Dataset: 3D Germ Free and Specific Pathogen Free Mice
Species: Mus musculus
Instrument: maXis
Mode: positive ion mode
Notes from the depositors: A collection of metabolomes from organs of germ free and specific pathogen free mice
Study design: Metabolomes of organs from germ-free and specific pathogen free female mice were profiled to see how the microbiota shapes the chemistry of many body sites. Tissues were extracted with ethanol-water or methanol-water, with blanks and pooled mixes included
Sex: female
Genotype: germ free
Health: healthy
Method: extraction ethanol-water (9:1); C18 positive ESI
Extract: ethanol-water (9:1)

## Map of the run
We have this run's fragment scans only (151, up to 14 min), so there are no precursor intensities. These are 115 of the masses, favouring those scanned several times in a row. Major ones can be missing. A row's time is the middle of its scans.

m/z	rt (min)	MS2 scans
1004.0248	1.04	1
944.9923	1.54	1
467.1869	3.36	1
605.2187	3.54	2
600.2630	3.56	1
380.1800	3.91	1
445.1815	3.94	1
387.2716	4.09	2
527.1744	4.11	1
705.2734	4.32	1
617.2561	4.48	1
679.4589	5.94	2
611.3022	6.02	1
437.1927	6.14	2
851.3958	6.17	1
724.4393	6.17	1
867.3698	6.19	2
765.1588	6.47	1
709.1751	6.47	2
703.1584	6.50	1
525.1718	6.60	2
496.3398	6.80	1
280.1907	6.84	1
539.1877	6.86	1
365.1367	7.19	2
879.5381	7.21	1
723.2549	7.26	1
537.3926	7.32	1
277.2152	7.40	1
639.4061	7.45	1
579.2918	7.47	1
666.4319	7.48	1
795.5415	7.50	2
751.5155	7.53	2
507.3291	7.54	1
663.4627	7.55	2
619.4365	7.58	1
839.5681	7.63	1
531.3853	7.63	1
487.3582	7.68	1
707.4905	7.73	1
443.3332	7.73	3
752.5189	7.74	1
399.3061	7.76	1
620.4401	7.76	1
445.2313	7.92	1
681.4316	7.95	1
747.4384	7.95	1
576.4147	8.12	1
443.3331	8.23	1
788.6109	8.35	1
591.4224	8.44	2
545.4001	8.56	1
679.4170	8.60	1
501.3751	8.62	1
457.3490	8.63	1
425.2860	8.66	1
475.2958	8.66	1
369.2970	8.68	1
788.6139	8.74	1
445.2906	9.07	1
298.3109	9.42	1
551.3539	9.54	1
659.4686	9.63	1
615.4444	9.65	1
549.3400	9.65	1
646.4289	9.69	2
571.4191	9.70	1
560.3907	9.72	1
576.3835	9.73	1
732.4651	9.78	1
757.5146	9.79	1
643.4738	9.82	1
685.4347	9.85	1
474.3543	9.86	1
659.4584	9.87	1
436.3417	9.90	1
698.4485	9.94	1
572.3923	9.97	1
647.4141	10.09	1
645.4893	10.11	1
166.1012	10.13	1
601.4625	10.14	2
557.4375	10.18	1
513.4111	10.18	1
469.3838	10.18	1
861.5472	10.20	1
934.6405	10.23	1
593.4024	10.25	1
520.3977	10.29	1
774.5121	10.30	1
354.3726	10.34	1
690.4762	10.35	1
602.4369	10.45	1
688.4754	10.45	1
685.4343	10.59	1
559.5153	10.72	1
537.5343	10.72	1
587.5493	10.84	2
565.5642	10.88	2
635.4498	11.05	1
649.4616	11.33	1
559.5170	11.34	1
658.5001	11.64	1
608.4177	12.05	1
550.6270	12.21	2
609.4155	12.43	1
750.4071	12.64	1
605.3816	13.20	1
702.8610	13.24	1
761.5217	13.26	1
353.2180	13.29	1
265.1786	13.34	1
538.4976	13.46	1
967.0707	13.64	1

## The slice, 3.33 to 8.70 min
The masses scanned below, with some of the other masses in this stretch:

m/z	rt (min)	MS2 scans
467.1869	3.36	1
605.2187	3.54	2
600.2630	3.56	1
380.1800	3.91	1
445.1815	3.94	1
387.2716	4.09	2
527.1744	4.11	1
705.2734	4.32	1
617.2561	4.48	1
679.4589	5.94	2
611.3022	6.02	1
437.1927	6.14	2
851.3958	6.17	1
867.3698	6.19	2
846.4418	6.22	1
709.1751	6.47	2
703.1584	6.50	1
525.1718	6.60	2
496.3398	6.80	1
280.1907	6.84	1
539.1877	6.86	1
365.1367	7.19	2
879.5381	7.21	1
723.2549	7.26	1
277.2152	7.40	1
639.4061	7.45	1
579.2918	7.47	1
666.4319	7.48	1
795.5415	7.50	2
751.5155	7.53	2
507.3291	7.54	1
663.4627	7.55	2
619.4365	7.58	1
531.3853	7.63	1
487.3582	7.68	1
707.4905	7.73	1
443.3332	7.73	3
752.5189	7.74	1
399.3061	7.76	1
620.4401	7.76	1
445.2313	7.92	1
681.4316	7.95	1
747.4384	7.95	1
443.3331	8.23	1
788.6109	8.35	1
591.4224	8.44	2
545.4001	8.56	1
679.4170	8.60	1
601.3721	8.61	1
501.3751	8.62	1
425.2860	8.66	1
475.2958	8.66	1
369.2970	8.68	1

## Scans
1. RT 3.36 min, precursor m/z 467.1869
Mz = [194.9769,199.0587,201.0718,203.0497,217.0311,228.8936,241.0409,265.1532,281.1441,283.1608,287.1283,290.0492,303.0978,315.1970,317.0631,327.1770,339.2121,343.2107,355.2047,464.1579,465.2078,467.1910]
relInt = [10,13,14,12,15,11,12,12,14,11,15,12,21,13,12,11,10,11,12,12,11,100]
Best ion formula, uncertain: C21H32NaO10+. This scan alone may not settle the call.

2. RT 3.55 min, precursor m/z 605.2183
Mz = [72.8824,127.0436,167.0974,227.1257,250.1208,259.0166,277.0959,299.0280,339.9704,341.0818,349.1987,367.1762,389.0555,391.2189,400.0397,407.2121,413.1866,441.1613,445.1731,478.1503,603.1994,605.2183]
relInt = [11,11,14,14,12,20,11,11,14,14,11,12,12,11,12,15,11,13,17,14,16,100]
Best ion formula, uncertain: C28H38NaO13+. Another ion of the same compound would help confirm this.

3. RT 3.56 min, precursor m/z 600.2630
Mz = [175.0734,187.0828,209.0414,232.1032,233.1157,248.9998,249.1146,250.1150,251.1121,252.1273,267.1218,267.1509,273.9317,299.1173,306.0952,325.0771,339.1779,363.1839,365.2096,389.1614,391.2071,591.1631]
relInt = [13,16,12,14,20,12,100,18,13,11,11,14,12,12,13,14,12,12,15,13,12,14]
Composition C28H42NO13+; not identified further. This scan alone may not settle the call. Estimated probability 0.97.
Peak formulas, by exact mass:
389.1614 = C21H25O7+
325.0771 = C11H17O11+
306.0952 = C12H18O9+•
267.1218 = C14H19O5+
251.1121 = C10H19O7+
249.1146 = C17H15NO+•
233.1157 = C14H17O3+

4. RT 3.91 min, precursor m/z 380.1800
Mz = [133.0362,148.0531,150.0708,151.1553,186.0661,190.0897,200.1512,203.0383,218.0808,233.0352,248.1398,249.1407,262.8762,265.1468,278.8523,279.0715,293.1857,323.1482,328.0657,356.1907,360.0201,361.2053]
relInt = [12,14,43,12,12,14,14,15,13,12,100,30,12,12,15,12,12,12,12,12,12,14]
Best ion formula, uncertain: C18H26N3O6+. This scan alone may not settle the call.

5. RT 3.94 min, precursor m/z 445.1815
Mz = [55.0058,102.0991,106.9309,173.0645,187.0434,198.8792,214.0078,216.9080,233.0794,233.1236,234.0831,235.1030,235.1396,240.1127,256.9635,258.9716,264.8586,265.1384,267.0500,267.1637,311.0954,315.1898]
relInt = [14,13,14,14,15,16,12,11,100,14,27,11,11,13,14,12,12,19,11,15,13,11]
Best ion formula, uncertain: C22H30NaO8+. This scan alone may not settle the call. Some main peaks are unassigned, so the spectrum may be mixed.

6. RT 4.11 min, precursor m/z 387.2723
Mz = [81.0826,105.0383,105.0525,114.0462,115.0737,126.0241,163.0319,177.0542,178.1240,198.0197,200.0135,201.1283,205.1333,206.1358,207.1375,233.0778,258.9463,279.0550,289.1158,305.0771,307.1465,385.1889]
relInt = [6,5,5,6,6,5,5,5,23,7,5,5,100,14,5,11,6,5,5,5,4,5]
Composition C20H36N4NaO2+; not identified further. This scan alone may not settle the call. Estimated probability 0.95.
Peak formulas, by exact mass:
205.1333 = C12H17N2O+
201.1283 = C14H17O+

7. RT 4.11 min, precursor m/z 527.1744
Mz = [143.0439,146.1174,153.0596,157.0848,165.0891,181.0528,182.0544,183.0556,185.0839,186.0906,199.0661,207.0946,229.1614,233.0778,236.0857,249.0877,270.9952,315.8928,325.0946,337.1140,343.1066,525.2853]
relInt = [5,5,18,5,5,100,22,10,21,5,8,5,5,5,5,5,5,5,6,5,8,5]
Best ion formula, uncertain: C24H31O13+. This scan alone may not settle the call. Some main peaks are unassigned, so the spectrum may be mixed.

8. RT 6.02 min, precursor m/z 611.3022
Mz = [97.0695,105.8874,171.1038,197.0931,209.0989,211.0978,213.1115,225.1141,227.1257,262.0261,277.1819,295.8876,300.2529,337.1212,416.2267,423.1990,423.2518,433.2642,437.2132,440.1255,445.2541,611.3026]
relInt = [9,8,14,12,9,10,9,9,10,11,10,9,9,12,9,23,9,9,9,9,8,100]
Composition C29H48NaO12+; not identified further. Another ion of the same compound would help confirm this.

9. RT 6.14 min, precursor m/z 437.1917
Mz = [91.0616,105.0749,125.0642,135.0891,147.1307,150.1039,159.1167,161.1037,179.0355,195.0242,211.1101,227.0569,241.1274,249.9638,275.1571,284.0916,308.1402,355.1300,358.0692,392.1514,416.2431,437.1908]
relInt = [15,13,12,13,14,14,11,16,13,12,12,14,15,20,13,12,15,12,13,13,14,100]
Best ion formula, uncertain: C24H30NaO6+. This scan alone may not settle the call. Some main peaks are unassigned, so the spectrum may be mixed.

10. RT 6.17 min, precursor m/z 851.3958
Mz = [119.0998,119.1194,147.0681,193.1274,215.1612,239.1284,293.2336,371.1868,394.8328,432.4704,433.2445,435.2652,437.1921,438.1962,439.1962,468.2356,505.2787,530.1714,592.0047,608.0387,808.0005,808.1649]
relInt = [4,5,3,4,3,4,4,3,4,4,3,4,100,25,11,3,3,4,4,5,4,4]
Best ion formula, uncertain: C48H60NaO12+. This scan alone may not settle the call. Estimated probability 0.71.

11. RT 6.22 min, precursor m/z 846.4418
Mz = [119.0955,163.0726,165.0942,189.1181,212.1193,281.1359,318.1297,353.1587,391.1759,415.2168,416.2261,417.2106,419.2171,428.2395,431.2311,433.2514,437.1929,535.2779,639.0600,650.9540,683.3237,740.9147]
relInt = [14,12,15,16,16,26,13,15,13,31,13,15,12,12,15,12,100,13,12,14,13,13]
Best ion formula, uncertain: C48H64NO12+. Another ion of the same compound would help confirm this.

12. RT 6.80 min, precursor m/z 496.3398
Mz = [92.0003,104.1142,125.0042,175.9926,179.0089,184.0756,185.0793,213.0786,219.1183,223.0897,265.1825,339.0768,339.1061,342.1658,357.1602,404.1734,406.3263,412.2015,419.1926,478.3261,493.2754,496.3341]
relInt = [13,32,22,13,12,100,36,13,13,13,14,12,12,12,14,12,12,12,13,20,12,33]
Best ion formula, uncertain: C24H51NO7P+.

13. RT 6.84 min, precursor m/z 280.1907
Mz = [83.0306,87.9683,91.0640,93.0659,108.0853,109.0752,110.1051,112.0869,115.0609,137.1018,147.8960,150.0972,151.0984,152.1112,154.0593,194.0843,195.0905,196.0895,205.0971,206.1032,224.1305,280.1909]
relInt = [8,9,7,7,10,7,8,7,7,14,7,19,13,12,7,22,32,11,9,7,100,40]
Best ion formula, uncertain: C16H26NO3+. Some main peaks are unassigned, so the spectrum may be mixed.

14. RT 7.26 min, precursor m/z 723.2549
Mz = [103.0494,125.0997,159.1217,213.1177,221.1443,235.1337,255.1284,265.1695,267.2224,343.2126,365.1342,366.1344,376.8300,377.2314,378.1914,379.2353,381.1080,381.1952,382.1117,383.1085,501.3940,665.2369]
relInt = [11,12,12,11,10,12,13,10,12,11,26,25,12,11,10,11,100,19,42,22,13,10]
Low-mass fragments fit 103.0494 C3H7N2O2+. Formula: undetermined. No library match.

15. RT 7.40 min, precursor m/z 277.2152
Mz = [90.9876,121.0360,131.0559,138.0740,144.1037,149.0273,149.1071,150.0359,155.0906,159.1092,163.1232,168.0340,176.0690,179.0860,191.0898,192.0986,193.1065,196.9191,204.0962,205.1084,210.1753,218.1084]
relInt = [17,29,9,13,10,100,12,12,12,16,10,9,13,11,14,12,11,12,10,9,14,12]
Formula: undetermined. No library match.

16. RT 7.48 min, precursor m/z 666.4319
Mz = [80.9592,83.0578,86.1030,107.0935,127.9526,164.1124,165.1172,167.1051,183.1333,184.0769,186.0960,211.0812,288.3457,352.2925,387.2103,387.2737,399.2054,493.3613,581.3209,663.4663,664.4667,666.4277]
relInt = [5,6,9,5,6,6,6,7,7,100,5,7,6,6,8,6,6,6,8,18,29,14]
Best ion formula, uncertain: C33H65NO10P+. This scan alone may not settle the call.

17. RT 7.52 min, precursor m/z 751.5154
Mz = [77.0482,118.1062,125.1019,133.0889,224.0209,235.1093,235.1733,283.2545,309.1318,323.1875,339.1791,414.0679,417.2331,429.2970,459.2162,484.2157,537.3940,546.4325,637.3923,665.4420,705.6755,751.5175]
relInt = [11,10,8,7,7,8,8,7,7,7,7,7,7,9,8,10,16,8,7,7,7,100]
Best ion formula, uncertain: C37H76NaO13+. Another ion of the same compound would help confirm this.

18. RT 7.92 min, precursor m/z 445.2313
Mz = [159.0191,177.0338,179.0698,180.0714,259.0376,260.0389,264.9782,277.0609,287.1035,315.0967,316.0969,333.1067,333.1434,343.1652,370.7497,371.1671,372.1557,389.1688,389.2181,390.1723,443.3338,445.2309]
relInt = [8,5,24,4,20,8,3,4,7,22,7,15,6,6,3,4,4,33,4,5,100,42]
Best ion formula, uncertain: C20H39NaO7P+.

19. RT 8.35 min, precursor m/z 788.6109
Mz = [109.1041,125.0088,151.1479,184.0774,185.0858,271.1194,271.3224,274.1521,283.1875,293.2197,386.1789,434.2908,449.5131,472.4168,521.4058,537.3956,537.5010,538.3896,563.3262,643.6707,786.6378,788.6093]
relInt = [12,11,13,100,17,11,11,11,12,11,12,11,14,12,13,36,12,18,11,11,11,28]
Best ion formula, uncertain: C44H87NO8P+. This scan alone may not settle the call.

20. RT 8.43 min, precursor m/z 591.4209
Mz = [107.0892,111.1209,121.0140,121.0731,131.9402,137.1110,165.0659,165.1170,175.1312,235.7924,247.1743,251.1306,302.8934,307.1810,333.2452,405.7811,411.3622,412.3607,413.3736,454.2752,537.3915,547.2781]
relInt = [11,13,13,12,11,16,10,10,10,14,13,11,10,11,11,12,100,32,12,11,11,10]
Best ion formula, uncertain: C35H59O7+. This scan alone may not settle the call. Some main peaks are unassigned, so the spectrum may be mixed.

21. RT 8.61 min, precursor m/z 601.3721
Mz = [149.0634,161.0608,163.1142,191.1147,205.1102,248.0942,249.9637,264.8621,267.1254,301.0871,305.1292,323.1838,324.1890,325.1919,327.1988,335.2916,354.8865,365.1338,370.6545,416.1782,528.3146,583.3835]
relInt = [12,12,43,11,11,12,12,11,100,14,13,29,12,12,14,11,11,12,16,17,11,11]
Best ion formula, uncertain: C35H53O8+. This scan alone may not settle the call. Some main peaks are unassigned, so the spectrum may be mixed.

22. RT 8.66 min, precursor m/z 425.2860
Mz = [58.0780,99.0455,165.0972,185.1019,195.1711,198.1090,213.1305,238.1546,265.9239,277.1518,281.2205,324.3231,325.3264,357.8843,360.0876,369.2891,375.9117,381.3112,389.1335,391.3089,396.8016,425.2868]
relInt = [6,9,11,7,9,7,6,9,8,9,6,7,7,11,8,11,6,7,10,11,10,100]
Best ion formula, uncertain: C22H42NaO6+. Another ion of the same compound would help confirm this.

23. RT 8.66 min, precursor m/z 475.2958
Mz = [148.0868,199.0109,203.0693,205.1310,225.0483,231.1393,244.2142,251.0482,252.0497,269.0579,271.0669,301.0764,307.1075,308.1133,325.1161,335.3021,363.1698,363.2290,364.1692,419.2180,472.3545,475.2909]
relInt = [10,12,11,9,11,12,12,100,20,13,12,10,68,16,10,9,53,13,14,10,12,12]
Best ion formula, uncertain: C28H44O4P+. This scan alone may not settle the call.

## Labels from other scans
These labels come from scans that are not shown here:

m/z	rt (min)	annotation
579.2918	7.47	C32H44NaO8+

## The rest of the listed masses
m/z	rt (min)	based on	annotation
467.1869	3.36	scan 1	tentatively C21H32NaO10+
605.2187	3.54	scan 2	tentatively C28H38NaO13+
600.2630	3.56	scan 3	probably C28H42NO13+
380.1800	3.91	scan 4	tentatively C18H26N3O6+
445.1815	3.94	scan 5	tentatively C22H30NaO8+ (the spectrum may be mixed)
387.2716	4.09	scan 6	probably C20H36N4NaO2+
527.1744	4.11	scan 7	tentatively C24H31O13+ (the spectrum may be mixed)
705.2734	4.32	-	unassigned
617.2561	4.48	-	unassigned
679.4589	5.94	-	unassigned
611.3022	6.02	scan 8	probably C29H48NaO12+
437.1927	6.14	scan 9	tentatively C24H30NaO6+ (the spectrum may be mixed)
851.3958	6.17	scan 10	tentatively C48H60NaO12+
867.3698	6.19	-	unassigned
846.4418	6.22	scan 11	tentatively C48H64NO12+
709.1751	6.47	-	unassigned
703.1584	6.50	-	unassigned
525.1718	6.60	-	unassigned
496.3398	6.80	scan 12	tentatively C24H51NO7P+
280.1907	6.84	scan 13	tentatively C16H26NO3+ (the spectrum may be mixed)
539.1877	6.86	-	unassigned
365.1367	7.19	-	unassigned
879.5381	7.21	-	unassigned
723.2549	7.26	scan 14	unassigned
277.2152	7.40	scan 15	unassigned
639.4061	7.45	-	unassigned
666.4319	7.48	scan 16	tentatively C33H65NO10P+
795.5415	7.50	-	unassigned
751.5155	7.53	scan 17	tentatively C37H76NaO13+
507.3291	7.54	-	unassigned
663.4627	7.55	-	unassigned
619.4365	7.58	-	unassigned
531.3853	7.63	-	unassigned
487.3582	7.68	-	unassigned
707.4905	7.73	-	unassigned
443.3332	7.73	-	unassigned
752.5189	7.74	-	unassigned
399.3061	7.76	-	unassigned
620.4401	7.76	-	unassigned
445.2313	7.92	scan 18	tentatively C20H39NaO7P+
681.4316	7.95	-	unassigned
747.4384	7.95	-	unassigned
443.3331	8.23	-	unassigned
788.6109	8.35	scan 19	tentatively C44H87NO8P+
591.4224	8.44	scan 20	tentatively C35H59O7+ (the spectrum may be mixed)
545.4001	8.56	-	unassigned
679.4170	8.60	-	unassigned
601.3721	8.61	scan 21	tentatively C35H53O8+ (the spectrum may be mixed)
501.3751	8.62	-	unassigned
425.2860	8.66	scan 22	tentatively C22H42NaO6+
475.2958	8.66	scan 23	tentatively C28H44O4P+
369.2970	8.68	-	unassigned